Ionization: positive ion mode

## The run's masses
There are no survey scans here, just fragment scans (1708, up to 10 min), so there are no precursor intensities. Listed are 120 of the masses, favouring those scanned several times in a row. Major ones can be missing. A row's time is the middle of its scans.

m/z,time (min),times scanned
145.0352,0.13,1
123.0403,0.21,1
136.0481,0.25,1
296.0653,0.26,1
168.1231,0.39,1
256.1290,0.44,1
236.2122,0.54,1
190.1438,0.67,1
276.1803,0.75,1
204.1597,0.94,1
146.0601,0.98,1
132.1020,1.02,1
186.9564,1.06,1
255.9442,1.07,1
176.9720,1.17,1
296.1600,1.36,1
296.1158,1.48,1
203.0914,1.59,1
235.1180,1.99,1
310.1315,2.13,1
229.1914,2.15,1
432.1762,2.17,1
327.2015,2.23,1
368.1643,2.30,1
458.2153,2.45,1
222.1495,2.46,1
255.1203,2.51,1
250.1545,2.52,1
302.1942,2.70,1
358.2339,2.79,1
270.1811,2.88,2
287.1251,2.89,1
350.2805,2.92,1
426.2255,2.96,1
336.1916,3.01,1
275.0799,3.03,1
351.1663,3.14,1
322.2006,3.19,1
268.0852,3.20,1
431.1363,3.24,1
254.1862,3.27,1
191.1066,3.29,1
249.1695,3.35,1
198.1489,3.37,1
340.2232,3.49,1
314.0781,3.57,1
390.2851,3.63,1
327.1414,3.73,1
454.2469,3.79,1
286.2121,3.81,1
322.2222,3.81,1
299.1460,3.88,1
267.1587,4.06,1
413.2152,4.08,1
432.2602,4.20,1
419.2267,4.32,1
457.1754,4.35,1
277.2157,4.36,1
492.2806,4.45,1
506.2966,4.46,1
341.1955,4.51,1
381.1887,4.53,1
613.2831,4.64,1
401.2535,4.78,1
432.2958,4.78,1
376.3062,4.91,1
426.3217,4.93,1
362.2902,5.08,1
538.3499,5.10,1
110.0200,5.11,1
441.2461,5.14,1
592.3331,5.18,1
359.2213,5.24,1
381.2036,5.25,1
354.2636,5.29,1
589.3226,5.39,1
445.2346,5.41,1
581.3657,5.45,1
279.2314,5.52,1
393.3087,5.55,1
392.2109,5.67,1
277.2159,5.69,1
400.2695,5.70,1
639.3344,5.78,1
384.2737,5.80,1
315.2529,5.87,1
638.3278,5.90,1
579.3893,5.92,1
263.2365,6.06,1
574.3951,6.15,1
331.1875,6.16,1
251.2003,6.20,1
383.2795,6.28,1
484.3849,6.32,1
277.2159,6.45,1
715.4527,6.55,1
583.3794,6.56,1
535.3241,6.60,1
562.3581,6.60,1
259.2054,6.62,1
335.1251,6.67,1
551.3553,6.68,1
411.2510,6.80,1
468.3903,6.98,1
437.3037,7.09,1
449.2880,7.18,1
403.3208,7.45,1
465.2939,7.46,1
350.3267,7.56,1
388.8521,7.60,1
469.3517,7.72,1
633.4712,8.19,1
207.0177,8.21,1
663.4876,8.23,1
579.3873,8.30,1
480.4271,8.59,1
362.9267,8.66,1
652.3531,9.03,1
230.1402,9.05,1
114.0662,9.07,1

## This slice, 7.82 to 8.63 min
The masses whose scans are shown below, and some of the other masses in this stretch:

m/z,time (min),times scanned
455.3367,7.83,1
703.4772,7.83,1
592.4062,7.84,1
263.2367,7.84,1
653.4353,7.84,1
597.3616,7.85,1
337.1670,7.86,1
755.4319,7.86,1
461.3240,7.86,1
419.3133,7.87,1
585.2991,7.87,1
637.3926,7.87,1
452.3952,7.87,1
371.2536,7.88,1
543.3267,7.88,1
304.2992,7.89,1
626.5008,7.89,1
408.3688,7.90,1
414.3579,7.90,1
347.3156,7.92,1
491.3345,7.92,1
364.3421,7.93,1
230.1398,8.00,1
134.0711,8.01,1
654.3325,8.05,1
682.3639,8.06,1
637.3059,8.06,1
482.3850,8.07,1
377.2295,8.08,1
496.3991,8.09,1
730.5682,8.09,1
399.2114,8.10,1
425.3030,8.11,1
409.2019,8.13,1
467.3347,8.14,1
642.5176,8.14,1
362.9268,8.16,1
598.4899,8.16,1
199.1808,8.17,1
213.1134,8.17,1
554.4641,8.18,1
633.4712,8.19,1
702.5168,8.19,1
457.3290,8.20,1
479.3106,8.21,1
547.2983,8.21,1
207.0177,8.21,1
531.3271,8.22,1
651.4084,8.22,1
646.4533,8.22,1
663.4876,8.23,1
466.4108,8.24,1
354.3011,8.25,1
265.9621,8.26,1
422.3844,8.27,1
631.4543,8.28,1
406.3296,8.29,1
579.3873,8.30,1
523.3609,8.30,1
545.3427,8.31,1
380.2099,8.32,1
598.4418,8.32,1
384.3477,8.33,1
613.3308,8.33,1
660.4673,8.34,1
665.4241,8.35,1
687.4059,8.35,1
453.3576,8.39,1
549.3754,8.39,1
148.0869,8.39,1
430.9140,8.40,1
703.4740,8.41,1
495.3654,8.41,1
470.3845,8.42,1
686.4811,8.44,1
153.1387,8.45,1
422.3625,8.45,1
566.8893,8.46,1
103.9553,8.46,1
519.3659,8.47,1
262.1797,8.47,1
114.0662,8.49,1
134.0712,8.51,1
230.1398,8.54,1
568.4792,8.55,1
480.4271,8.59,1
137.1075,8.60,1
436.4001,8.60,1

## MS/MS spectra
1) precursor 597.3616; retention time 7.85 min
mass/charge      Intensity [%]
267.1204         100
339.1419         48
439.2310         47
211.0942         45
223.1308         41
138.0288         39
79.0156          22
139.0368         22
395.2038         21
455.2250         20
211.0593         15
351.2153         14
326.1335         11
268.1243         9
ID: Likely formula C30H54O10 ([M+Na]+, ion C30H54NaO10+). This ion alone may not settle the call. Estimated probability 0.86.
Peaks:
  79.0156: C3H4NaO+
  139.0368: C5H8NaO3+
  211.0593: C10H11O5+
  211.0942: C9H16NaO4+
  223.1308: C11H20NaO3+
  267.1204: C12H20NaO5+
  339.1419: C15H24NaO7+
  395.2038: C19H32NaO7+
  439.2310: C21H36NaO8+ (loss of C9H18O2)
  455.2250: C21H36NaO9+ (loss of C9H18O)

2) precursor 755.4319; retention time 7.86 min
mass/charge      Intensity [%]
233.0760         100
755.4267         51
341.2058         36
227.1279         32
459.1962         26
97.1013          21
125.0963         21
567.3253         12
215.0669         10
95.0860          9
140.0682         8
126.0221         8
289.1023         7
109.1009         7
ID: Low-mass fragments fit 125.0963 C8H13O+, 109.1009 C8H13+, 97.1013 C7H13+, 95.0860 C7H11+. Tentative formulas, best first: C38H63N2O13+, score 0.10.

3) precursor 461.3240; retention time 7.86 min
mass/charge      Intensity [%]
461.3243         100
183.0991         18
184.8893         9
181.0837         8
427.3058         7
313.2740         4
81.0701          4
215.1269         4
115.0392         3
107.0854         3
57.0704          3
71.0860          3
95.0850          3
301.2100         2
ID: Low-mass fragments fit 115.0392 C5H7O3+, 107.0854 C8H11+, 95.0850 C7H11+, 81.0701 C6H9+, 71.0860 C5H11+, 57.0704 C4H9+.

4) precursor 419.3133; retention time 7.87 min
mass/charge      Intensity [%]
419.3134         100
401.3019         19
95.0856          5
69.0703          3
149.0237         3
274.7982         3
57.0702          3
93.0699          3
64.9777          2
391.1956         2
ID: Tentative composition C24H44NaO4+. Estimated probability 0.71.
Peaks:
  57.0702: C4H9+
  69.0703: C5H9+
  93.0699: C7H9+
  95.0856: C7H11+
  401.3019: C24H42NaO3+ (loss of H2O)
  419.3134: precursor

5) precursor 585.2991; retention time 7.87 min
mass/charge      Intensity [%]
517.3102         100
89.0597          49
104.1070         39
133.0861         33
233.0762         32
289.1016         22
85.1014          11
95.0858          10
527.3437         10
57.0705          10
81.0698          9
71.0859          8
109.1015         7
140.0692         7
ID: Low-mass fragments fit 133.0861 C6H13O3+, 109.1015 C8H13+, 104.1070 C5H14NO+, 95.0858 C7H11+, 89.0597 C4H9O2+, 85.1014 C6H13+, 81.0698 C6H9+, 71.0859 C5H11+, 57.0705 C4H9+. Possible markers: 133.0861 (polyethylene glycol unit), 104.1070 (choline), 89.0597 (polyethylene glycol unit).

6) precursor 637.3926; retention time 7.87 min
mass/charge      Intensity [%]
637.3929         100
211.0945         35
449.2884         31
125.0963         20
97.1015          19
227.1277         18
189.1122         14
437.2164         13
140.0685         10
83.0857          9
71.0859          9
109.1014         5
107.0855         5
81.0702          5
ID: Low-mass fragments fit 125.0963 C8H13O+, 109.1014 C8H13+, 107.0855 C8H11+, 97.1015 C7H13+, 83.0857 C6H11+, 81.0702 C6H9+, 71.0859 C5H11+. Tentative formulas, best first: C33H58NaO10+, score 0.15.

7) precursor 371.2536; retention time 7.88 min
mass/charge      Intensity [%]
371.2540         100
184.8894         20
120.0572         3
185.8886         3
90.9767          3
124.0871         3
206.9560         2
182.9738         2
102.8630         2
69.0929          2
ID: Tentative composition C22H36NaO3+. This ion alone may not settle the call.

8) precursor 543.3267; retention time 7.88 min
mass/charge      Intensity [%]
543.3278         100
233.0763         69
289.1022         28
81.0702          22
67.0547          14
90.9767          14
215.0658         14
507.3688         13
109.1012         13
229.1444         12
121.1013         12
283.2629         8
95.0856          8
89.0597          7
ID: Low-mass fragments fit 121.1013 C9H13+, 109.1012 C8H13+, 95.0856 C7H11+, 89.0597 C4H9O2+, 81.0702 C6H9+, 67.0547 C5H7+.

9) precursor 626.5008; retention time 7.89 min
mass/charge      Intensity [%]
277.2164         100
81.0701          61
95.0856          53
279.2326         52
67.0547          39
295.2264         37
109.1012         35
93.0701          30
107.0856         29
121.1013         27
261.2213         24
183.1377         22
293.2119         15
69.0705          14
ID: Likely formula C36H64O7 ([M+NH4]+, ion C36H68NO7+). Estimated probability 0.91. Likely class: Fatty Acyls.
Peaks:
  67.0547: C5H7+
  69.0705: C5H9+
  81.0701: C6H9+
  93.0701: C7H9+
  95.0856: C7H11+
  107.0856: C8H11+
  109.1012: C8H13+
  121.1013: C9H13+
  183.1377: C11H19O2+
  261.2213: C18H29O+
  277.2164: C18H29O2+
  279.2326: C18H31O2+
  293.2119: C18H29O3+
  295.2264: C18H31O3+

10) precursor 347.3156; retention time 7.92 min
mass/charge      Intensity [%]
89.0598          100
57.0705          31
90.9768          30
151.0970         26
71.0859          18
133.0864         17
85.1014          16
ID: Likely formula C20H42O4 ([M+H]+, ion C20H43O4+). Estimated probability 0.97. Likely class: Organooxygen compounds.
Ranked candidates for C20H42O4 [M+H]+:
  2-[2-(2-tetradecoxyethoxy)ethoxy]ethanol, CCCCCCCCCCCCCCOCCOCCOCCO, p=0.54
  something else, p=0.46
Peaks:
  57.0705: C4H9+
  71.0859: C5H11+
  85.1014: C6H13+
  151.0970: C6H15O4+ (loss of C14H28)

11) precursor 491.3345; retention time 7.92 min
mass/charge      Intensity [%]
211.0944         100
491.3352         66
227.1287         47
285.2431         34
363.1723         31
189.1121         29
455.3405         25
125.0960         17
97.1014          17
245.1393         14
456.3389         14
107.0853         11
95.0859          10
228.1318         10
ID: Low-mass fragments fit 107.0853 C8H11+, 97.1014 C7H13+, 95.0859 C7H11+.

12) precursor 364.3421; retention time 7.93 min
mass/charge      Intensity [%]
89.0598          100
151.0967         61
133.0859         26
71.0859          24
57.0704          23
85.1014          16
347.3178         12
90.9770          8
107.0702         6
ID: Appears at about the same time as scan 10, and together they fit one molecule, C20H42O4, as [M+H]+ there and [M+NH4]+ here. [M+NH4]+ of C20H42O4; a weak lead is 2-[2-(2-tetradecoxyethoxy)ethoxy]ethanol, CCCCCCCCCCCCCCOCCOCCOCCO or something close to it. Estimated probability 0.53. Likely class: Organooxygen compounds.
Ranked candidates for C20H42O4 [M+NH4]+:
  2-[2-(2-tetradecoxyethoxy)ethoxy]ethanol, CCCCCCCCCCCCCCOCCOCCOCCO, p=0.36
  something else, p=0.64
Peaks:
  57.0704: C4H9+
  71.0859: C5H11+
  85.1014: C6H13+
  107.0702: C4H11O3+
  151.0967: C6H15O4+
  347.3178: C20H43O4+ (loss of NH3)

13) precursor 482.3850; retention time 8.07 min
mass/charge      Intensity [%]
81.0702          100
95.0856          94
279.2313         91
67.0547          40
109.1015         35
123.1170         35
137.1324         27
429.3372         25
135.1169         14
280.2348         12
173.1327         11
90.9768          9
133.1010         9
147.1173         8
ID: Tentative formulas, best first: C28H52NO5+, score 0.64. Assuming C28H52NO5+: fragment formulas: 429.3372 C28H45O3+, 279.2313 C18H31O2+, 173.1327 C13H17+, 147.1173 C11H15+, 137.1324 C10H17+, 135.1169 C10H15+, 133.1010 C10H13+, 123.1170 C9H15+, 109.1015 C8H13+, 95.0856 C7H11+, 81.0702 C6H9+, 67.0547 C5H7+. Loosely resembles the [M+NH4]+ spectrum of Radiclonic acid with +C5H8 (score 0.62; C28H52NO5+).

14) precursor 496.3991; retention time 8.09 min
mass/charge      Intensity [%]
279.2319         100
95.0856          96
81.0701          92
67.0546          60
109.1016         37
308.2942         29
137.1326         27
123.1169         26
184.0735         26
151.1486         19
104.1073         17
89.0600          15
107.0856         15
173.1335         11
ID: Tentative composition C29H54NO5+. Estimated probability 0.90.
Peaks:
  67.0546: C5H7+
  81.0701: C6H9+
  95.0856: C7H11+
  107.0856: C8H11+
  109.1016: C8H13+
  123.1169: C9H15+
  137.1326: C10H17+
  151.1486: C11H19+
  173.1335: C13H17+
  279.2319: C18H31O2+
  308.2942: C20H38NO+ (loss of C9H16O4)

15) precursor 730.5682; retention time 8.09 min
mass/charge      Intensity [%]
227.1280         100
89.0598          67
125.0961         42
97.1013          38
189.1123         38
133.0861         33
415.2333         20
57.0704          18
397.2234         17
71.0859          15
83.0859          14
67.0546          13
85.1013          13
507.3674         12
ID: [M+NH4]+ of C37H76O12; a weak lead is CCCCCCCCCCCCCCCOCCOCCOCCOCCOCCOCCOCCOCCOCCOCCOCCO or something close to it. Estimated probability 0.52. Likely class: Organooxygen compounds.
Ranked candidates for C37H76O12 [M+NH4]+:
  CCCCCCCCCCCCCCCOCCOCCOCCOCCOCCOCCOCCOCCOCCOCCOCCO, p=0.37
  something else, p=0.63
Peaks:
  57.0704: C4H9+
  67.0546: C5H7+
  71.0859: C5H11+
  83.0859: C6H11+
  85.1013: C6H13+
  89.0598: C4H9O2+
  97.1013: C7H13+
  125.0961: C8H13O+
  133.0861: C6H13O3+
  189.1123: C9H17O4+
  227.1280: C12H19O4+
  397.2234: C21H33O7+

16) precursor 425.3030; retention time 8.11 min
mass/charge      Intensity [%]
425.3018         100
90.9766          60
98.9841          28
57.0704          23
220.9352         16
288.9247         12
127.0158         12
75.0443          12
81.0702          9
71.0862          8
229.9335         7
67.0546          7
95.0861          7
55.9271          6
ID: Tentative composition C21H46O6P+. Estimated probability 0.54.
Ranked candidates for C21H45O6P [M+H]+:
  2,3-dihydroxypropyl 16-methylheptadecyl hydrogen phosphate, CC(C)CCCCCCCCCCCCCCCOP(=O)(O)OCC(O)CO, p=0.13
  2,3-dihydroxypropyl octadecyl hydrogen phosphate, CCCCCCCCCCCCCCCCCCOP(=O)(O)OCC(O)CO, p=0.05
  something else, p=0.82
Peaks:
  57.0704: C4H9+
  67.0546: C5H7+
  71.0862: C5H11+
  75.0443: C3H7O2+
  81.0702: C6H9+
  95.0861: C7H11+
  98.9841: H4O4P+
  127.0158: C2H8O4P+
  425.3018: precursor

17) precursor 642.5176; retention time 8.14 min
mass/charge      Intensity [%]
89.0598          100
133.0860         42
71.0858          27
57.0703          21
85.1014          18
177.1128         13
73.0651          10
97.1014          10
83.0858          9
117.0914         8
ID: Likely formula C33H68O10 ([M+NH4]+, ion C33H72NO10+). Estimated probability 0.96. Likely class: Organooxygen compounds.
Peaks:
  57.0703: C4H9+
  71.0858: C5H11+
  73.0651: C4H9O+
  83.0858: C6H11+
  85.1014: C6H13+
  89.0598: C4H9O2+
  97.1014: C7H13+
  117.0914: C6H13O2+
  133.0860: C6H13O3+
  177.1128: C8H17O4+

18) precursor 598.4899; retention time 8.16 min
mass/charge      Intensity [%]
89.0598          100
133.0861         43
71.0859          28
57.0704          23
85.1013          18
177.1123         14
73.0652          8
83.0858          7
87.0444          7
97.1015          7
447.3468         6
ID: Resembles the [M+NH4]+ spectrum of Polidocanol (CCCCCCCCCCCCOCCOCCOCCOCCOCCOCCOCCOCCOCCO, m/z 600.4681); the precursor differs by +CH2 -O. Ion C31H68NO9+, neutral C31H64O9. The scaffold is a hypothesis.
Peaks:
  57.0704: C4H9+
  71.0859: C5H11+
  73.0652: C4H9O+
  83.0858: C6H11+
  85.1013: C6H13+
  87.0444: C4H7O2+
  97.1015: C7H13+

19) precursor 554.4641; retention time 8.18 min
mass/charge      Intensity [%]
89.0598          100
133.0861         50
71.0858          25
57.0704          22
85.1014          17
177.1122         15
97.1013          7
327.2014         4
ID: Likely formula C29H60O8 ([M+NH4]+, ion C29H64NO8+). Estimated probability 1.00. Likely class: Organooxygen compounds.
Peaks:
  57.0704: C4H9+
  71.0858: C5H11+
  85.1014: C6H13+
  97.1013: C7H13+
  327.2014: C14H31O8+

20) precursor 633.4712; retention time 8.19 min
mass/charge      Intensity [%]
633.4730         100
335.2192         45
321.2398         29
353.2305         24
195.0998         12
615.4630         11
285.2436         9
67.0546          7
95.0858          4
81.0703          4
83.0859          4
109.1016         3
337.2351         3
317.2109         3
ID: Likely formula C36H66O7 ([M+Na]+, ion C36H66NaO7+). Estimated probability 0.81. Likely class: Fatty Acyls.
Ranked candidates for C36H66O7 [M+Na]+:
  CCCCCC=CCC(O)C(O)CCCCCCCC(=O)OOC(=O)CCCCCCCC=CCC(O)CCCCCC (in silico), p=0.15
  CCCCCCC(O)CC=CCCCCCCCC(=O)OOOC(=O)CCCCCCCC=CCC(O)CCCCCC, p=0.06
  something else, p=0.79
Peaks:
  67.0546: C5H7+
  81.0703: C6H9+
  83.0859: C6H11+
  95.0858: C7H11+
  109.1016: C8H13+
  195.0998: C9H16NaO3+
  285.2436: C17H33O3+
  317.2109: C20H29O3+
  321.2398: C18H34NaO3+
  335.2192: C18H32NaO4+
  337.2351: C18H34NaO4+
  353.2305: C18H34NaO5+
  615.4630: C36H64NaO6+ (loss of H2O)
  633.4730: precursor

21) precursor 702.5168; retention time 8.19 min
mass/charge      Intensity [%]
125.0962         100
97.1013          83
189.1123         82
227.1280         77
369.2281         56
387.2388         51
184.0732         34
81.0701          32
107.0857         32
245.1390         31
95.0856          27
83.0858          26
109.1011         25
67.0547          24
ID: Low-mass fragments fit 125.0962 C8H13O+, 109.1011 C8H13+, 107.0857 C8H11+, 97.1013 C7H13+, 95.0856 C7H11+, 83.0858 C6H11+, 81.0701 C6H9+, 67.0547 C5H7+. Tentative formulas, best first: C38H72NO10+, score 0.36.

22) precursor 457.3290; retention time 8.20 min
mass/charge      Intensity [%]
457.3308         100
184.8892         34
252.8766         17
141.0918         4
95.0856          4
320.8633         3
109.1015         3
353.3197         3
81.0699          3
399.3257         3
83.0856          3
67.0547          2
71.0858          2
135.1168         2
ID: Ion formula C27H46NaO4+; adduct and structure open. This ion alone may not settle the call.

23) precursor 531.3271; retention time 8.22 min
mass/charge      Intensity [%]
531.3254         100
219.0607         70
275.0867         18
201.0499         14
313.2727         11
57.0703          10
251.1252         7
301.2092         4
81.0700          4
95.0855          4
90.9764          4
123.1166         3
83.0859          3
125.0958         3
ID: Low-mass fragments fit 95.0855 C7H11+, 81.0700 C6H9+, 57.0703 C4H9+.

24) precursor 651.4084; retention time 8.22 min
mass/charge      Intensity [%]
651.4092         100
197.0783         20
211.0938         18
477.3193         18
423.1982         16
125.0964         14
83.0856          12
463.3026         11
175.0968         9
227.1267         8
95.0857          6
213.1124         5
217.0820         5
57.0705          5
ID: Tentative composition C34H60NaO10+.
Peaks:
  57.0705: C4H9+
  83.0856: C6H11+
  95.0857: C7H11+
  125.0964: C8H13O+
  175.0968: C8H15O4+
  197.0783: C8H14NaO4+
  211.0938: C9H16NaO4+
  213.1124: C11H17O4+
  227.1267: C10H20NaO4+
  423.1982: C20H32NaO8+
  463.3026: C25H44NaO6+ (loss of C9H16O4)
  651.4092: precursor

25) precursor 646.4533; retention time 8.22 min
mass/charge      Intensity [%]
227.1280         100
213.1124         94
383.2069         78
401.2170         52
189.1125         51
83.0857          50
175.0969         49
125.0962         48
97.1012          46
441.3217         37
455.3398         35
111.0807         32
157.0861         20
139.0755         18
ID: Tentative composition C34H64NO10+.
Peaks:
  83.0857: C6H11+
  97.1012: C7H13+
  111.0807: C7H11O+
  125.0962: C8H13O+
  139.0755: C8H11O2+
  157.0861: C8H13O3+
  175.0969: C8H15O4+
  189.1125: C9H17O4+
  213.1124: C11H17O4+
  227.1280: C12H19O4+
  401.2170: C20H33O8+
  441.3217: C25H45O6+

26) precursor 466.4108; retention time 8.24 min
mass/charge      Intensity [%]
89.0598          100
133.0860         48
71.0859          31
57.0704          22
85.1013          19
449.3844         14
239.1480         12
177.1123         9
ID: Likely formula C25H52O6 ([M+NH4]+, ion C25H56NO6+). Estimated probability 0.96. Likely class: Organooxygen compounds.
Peaks:
  57.0704: C4H9+
  71.0859: C5H11+
  85.1013: C6H13+
  239.1480: C10H23O6+
  449.3844: C25H53O6+ (loss of NH3)

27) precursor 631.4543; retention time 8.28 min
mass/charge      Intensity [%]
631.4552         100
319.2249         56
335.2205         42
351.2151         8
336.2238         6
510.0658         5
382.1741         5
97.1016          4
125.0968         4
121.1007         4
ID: Likely formula C36H64O7 ([M+Na]+, ion C36H64NaO7+). Estimated probability 0.79.
Peaks:
  97.1016: C7H13+
  121.1007: C9H13+
  125.0968: C8H13O+
  319.2249: C18H32NaO3+
  631.4552: precursor

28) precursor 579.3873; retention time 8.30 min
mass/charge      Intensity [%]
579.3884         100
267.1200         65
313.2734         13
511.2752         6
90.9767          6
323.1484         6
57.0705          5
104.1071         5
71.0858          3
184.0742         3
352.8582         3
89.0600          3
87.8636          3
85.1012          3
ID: Tentative composition C31H56NaO8+.
Peaks:
  57.0705: C4H9+
  71.0858: C5H11+
  85.1012: C6H13+
  267.1200: C12H20NaO5+
  313.2734: C19H37O3+
  323.1484: C15H24NaO6+
  579.3884: precursor

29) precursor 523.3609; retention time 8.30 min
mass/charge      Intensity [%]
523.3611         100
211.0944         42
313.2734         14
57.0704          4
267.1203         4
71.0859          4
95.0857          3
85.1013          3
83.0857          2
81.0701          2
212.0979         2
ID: Tentative composition C28H52NaO7+.
Peaks:
  57.0704: C4H9+
  71.0859: C5H11+
  81.0701: C6H9+
  83.0857: C6H11+
  85.1013: C6H13+
  95.0857: C7H11+
  211.0944: C9H16NaO4+
  267.1203: C12H20NaO5+
  313.2734: C19H37O3+
  523.3611: precursor

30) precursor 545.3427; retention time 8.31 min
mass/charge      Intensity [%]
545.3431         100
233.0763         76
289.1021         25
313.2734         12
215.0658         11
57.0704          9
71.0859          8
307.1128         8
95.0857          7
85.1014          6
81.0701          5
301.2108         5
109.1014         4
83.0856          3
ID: Low-mass fragments fit 109.1014 C8H13+, 95.0857 C7H11+, 85.1014 C6H13+, 81.0701 C6H9+, 71.0859 C5H11+, 57.0704 C4H9+.

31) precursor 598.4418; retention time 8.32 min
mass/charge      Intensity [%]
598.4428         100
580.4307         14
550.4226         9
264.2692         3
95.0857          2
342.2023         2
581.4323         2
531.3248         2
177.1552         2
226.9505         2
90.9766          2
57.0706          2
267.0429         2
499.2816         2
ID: Tentative composition C32H60N3O7+. Estimated probability 0.62.
Peaks:
  57.0706: C4H9+
  95.0857: C7H11+
  264.2692: C18H34N+
  342.2023: C16H28N3O5+
  550.4226: C31H56N3O5+ (loss of CH4O2)
  580.4307: C32H58N3O6+ (loss of H2O)
  598.4428: precursor

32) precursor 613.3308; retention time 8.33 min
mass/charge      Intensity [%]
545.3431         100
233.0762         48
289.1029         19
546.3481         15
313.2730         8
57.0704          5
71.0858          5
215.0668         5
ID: Low-mass fragments fit 71.0858 C5H11+, 57.0704 C4H9+. Tentative formulas, best first: C34H49N2O6S+, score 0.10.

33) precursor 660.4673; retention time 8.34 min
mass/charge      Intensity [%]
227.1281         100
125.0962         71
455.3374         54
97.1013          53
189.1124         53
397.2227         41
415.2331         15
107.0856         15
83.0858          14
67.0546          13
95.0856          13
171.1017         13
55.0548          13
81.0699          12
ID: Likely formula C35H62O10 ([M+NH4]+, ion C35H66NO10+). Estimated probability 0.98.
Peaks:
  55.0548: C4H7+
  67.0546: C5H7+
  81.0699: C6H9+
  83.0858: C6H11+
  95.0856: C7H11+
  97.1013: C7H13+
  107.0856: C8H11+
  125.0962: C8H13O+
  171.1017: C9H15O3+
  189.1124: C9H17O4+
  227.1281: C12H19O4+
  415.2331: C21H35O8+
  455.3374: C26H47O6+

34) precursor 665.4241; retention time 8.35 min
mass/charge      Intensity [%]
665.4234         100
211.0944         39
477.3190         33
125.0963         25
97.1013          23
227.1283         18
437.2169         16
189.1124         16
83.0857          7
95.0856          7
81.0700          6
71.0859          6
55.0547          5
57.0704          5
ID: Appears at about the same time as scan 33, and the two masses fit one molecule, C35H62O10, as [M+NH4]+ there and [M+Na]+ here. The ion is then C35H62NaO10+.
Peaks:
  55.0547: C4H7+
  57.0704: C4H9+
  71.0859: C5H11+
  81.0700: C6H9+
  83.0857: C6H11+
  95.0856: C7H11+
  97.1013: C7H13+
  125.0963: C8H13O+
  189.1124: C9H17O4+
  211.0944: C9H16NaO4+
  227.1283: C12H19O4+
  437.2169: C21H34NaO8+
  665.4234: precursor

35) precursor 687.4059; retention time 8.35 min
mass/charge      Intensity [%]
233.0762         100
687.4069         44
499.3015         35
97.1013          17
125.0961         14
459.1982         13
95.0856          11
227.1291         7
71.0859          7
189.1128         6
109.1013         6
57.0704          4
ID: Comes out with scan 33, and the two masses fit one molecule, C35H62O10, as [M+NH4]+ there and [M+2Na-H]+ here. Without that clue: Low-mass fragments fit 109.1013 C8H13+, 97.1013 C7H13+, 95.0856 C7H11+, 71.0859 C5H11+.

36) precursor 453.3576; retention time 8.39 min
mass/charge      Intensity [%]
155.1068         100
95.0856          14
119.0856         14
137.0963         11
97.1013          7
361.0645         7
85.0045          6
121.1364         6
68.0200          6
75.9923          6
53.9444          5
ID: Tentative composition C27H49O5+. Estimated probability 0.83.
Peaks:
  95.0856: C7H11+
  97.1013: C7H13+
  119.0856: C9H11+
  137.0963: C9H13O+
  155.1068: C9H15O2+

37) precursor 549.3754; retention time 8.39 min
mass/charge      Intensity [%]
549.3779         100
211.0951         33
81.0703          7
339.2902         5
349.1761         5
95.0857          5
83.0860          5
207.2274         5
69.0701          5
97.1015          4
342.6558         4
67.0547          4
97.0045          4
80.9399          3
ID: Low-mass fragments fit 97.1015 C7H13+, 95.0857 C7H11+, 83.0860 C6H11+, 81.0703 C6H9+, 69.0701 C5H9+, 67.0547 C5H7+. Tentative formulas, best first: C30H54NaO7+, score 0.25.

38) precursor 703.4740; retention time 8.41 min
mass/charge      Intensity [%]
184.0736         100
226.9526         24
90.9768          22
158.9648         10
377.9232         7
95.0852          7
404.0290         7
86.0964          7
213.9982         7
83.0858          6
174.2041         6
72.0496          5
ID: Low-mass fragments fit 95.0852 C7H11+, 86.0964 C5H12N+, 83.0858 C6H11+.

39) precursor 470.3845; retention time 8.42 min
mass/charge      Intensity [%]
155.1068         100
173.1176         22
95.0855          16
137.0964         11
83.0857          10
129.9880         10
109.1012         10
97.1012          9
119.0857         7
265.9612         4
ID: Tentative composition C27H52NO5+. Estimated probability 0.55.
Peaks:
  83.0857: C6H11+
  95.0855: C7H11+
  97.1012: C7H13+
  109.1012: C8H13+
  119.0857: C9H11+
  137.0964: C9H13O+
  155.1068: C9H15O2+
  173.1176: C9H17O3+

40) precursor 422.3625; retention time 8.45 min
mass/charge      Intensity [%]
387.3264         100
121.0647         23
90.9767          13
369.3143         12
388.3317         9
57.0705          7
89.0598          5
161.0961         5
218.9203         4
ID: Ion formula C26H48NO3+; adduct and structure open. Estimated probability 0.91.
Ranked candidates for C26H44O3 [M+NH4]+:
  CC(C)CCCC(C)C1CCC2C3CCC(=O)C(C)(CCC(=O)O)C3CCC12C, p=0.29
  CCOC(=O)CCC(C)C1CCC2C3CCC4CC(O)CCC4(C)C3CCC12C, p=0.15
  something else, p=0.56
Peaks:
  57.0705: C4H9+
  121.0647: C8H9O+
  161.0961: C11H13O+
  369.3143: C26H41O+ (loss of 2 H2O + NH3)
  387.3264: C26H43O2+ (loss of H2O + NH3)

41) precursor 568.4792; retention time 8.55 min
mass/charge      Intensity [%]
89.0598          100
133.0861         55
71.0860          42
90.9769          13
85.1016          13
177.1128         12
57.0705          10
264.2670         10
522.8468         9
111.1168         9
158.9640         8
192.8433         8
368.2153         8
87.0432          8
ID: Likely formula C30H62O8 ([M+NH4]+, ion C30H66NO8+). Estimated probability 0.95. Likely class: Organooxygen compounds.
Peaks:
  57.0705: C4H9+
  71.0860: C5H11+
  85.1016: C6H13+
  87.0432: C4H7O2+
  111.1168: C8H15+

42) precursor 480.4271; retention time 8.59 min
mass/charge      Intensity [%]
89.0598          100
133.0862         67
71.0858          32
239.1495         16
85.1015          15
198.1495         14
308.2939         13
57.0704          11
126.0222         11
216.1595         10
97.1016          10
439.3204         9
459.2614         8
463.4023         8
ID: Likely formula C26H54O6 ([M+NH4]+, ion C26H58NO6+). Estimated probability 0.93. Likely class: Organooxygen compounds.
Peaks:
  57.0704: C4H9+
  71.0858: C5H11+
  85.1015: C6H13+
  97.1016: C7H13+
  198.1495: C11H20NO2+
  216.1595: C11H22NO3+
  239.1495: C10H23O6+

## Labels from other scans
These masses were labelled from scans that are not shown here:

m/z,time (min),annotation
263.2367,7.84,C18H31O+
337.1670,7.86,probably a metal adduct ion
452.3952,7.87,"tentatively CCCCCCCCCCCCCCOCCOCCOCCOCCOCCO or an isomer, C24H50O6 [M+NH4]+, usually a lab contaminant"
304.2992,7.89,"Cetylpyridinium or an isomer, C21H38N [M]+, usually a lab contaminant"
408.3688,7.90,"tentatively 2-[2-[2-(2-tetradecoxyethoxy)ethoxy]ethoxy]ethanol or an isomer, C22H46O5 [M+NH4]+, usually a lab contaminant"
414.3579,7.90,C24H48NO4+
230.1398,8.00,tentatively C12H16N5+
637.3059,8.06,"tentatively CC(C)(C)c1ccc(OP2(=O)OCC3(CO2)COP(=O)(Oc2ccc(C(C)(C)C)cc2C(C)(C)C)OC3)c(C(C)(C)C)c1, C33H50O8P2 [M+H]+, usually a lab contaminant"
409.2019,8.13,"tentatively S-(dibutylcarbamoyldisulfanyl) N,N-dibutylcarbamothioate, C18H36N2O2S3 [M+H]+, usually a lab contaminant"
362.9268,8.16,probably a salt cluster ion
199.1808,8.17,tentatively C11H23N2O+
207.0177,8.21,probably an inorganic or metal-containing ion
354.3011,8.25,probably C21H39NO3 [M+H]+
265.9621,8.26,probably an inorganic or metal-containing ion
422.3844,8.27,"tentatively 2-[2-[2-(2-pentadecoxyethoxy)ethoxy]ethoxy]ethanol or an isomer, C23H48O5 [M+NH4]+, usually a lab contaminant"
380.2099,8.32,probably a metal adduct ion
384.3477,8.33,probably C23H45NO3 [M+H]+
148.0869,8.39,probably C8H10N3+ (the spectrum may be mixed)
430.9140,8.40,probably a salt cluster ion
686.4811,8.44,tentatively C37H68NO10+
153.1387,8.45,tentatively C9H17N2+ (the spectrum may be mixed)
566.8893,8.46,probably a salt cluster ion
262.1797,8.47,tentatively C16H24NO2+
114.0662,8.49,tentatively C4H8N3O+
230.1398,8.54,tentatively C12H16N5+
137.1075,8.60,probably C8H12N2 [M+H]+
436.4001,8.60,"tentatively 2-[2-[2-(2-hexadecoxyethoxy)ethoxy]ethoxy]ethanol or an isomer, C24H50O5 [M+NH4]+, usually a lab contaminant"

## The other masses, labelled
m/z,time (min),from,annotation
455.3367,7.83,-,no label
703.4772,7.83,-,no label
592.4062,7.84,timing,probably [M+NH4]+ of the molecule that gives 597.3616 (C30H54O10)
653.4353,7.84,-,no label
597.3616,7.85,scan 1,probably C30H54O10 [M+Na]+
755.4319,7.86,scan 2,no label
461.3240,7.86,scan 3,no label
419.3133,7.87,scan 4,tentatively C24H44NaO4+
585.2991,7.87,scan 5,no label
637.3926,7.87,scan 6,no label
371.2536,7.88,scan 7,tentatively C22H36NaO3+
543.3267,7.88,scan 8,no label
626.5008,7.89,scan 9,probably C36H64O7 [M+NH4]+
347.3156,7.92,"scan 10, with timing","probably [M+H]+ of the molecule that gives 364.3421 (tentatively 2-[2-(2-tetradecoxyethoxy)ethoxy]ethanol or an isomer), usually a lab contaminant"
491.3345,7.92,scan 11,no label
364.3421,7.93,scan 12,"tentatively 2-[2-(2-tetradecoxyethoxy)ethoxy]ethanol or an isomer, C20H42O4 [M+NH4]+, usually a lab contaminant"
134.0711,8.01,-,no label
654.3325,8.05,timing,"probably [M+NH4]+ of the molecule that gives 637.3059 (C33H50O8P2), usually a lab contaminant"
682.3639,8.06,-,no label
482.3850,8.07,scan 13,no label
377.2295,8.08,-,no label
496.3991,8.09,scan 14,tentatively C29H54NO5+
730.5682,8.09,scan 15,"tentatively CCCCCCCCCCCCCCCOCCOCCOCCOCCOCCOCCOCCOCCOCCOCCOCCO or an isomer, C37H76O12 [M+NH4]+, usually a lab contaminant"
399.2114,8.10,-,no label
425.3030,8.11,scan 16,tentatively C21H46O6P+
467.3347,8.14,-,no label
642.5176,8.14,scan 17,probably C33H68O10 [M+NH4]+
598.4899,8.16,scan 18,probably C31H64O9 [M+NH4]+
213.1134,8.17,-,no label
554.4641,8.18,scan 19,probably C29H60O8 [M+NH4]+
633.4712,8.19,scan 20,probably C36H66O7 [M+Na]+
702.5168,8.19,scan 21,no label
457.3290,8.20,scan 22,probably C27H46NaO4+
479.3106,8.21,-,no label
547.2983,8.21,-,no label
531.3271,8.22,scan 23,no label
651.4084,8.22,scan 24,tentatively C34H60NaO10+
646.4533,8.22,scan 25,tentatively C34H64NO10+
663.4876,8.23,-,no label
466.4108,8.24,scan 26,probably C25H52O6 [M+NH4]+
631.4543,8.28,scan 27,probably C36H64O7 [M+Na]+
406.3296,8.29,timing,probably [M+Na]+ of the molecule that gives 384.3477 (C23H45NO3)
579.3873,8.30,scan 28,tentatively C31H56NaO8+
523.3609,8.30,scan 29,tentatively C28H52NaO7+
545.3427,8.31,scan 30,no label
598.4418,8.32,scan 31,tentatively C32H60N3O7+
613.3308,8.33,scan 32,no label
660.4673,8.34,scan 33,probably C35H62O10 [M+NH4]+
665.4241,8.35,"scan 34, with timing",probably [M+Na]+ of the molecule that gives 660.4673 (C35H62O10)
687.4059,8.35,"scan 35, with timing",probably [M+2Na-H]+ of the molecule that gives 660.4673 (C35H62O10)
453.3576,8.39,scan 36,tentatively C27H49O5+
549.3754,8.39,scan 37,no label
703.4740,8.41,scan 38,no label
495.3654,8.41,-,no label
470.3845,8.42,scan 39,tentatively C27H52NO5+
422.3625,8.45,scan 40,C26H48NO3+
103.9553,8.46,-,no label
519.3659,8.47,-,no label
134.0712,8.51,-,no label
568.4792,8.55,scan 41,probably C30H62O8 [M+NH4]+
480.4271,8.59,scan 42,probably C26H54O6 [M+NH4]+

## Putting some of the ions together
- At 7.85 min, 2 masses probably come from one molecule, C30H54O10: 597.3616 [M+Na]+ and 592.4062 [M+NH4]+.
- At 7.93 min, 2 masses probably come from one molecule, tentatively 2-[2-(2-tetradecoxyethoxy)ethoxy]ethanol or an isomer (C20H42O4), usually a lab contaminant: 364.3421 [M+NH4]+ and 347.3156 [M+H]+.
- At 8.06 min, 2 masses probably come from one molecule, tentatively CC(C)(C)c1ccc(OP2(=O)OCC3(CO2)COP(=O)(Oc2ccc(C(C)(C)C)cc2C(C)(C)C)OC3)c(C(C)(C)C)c1 (C33H50O8P2), usually a lab contaminant: 637.3059 [M+H]+ and 654.3325 [M+NH4]+.
- At 8.33 min, 2 masses probably come from one molecule, C23H45NO3: 384.3477 [M+H]+ and 406.3296 [M+Na]+.
- At 8.34 min, 3 masses probably come from one molecule, C35H62O10: 660.4673 [M+NH4]+, 665.4241 [M+Na]+ and 687.4059 [M+2Na-H]+.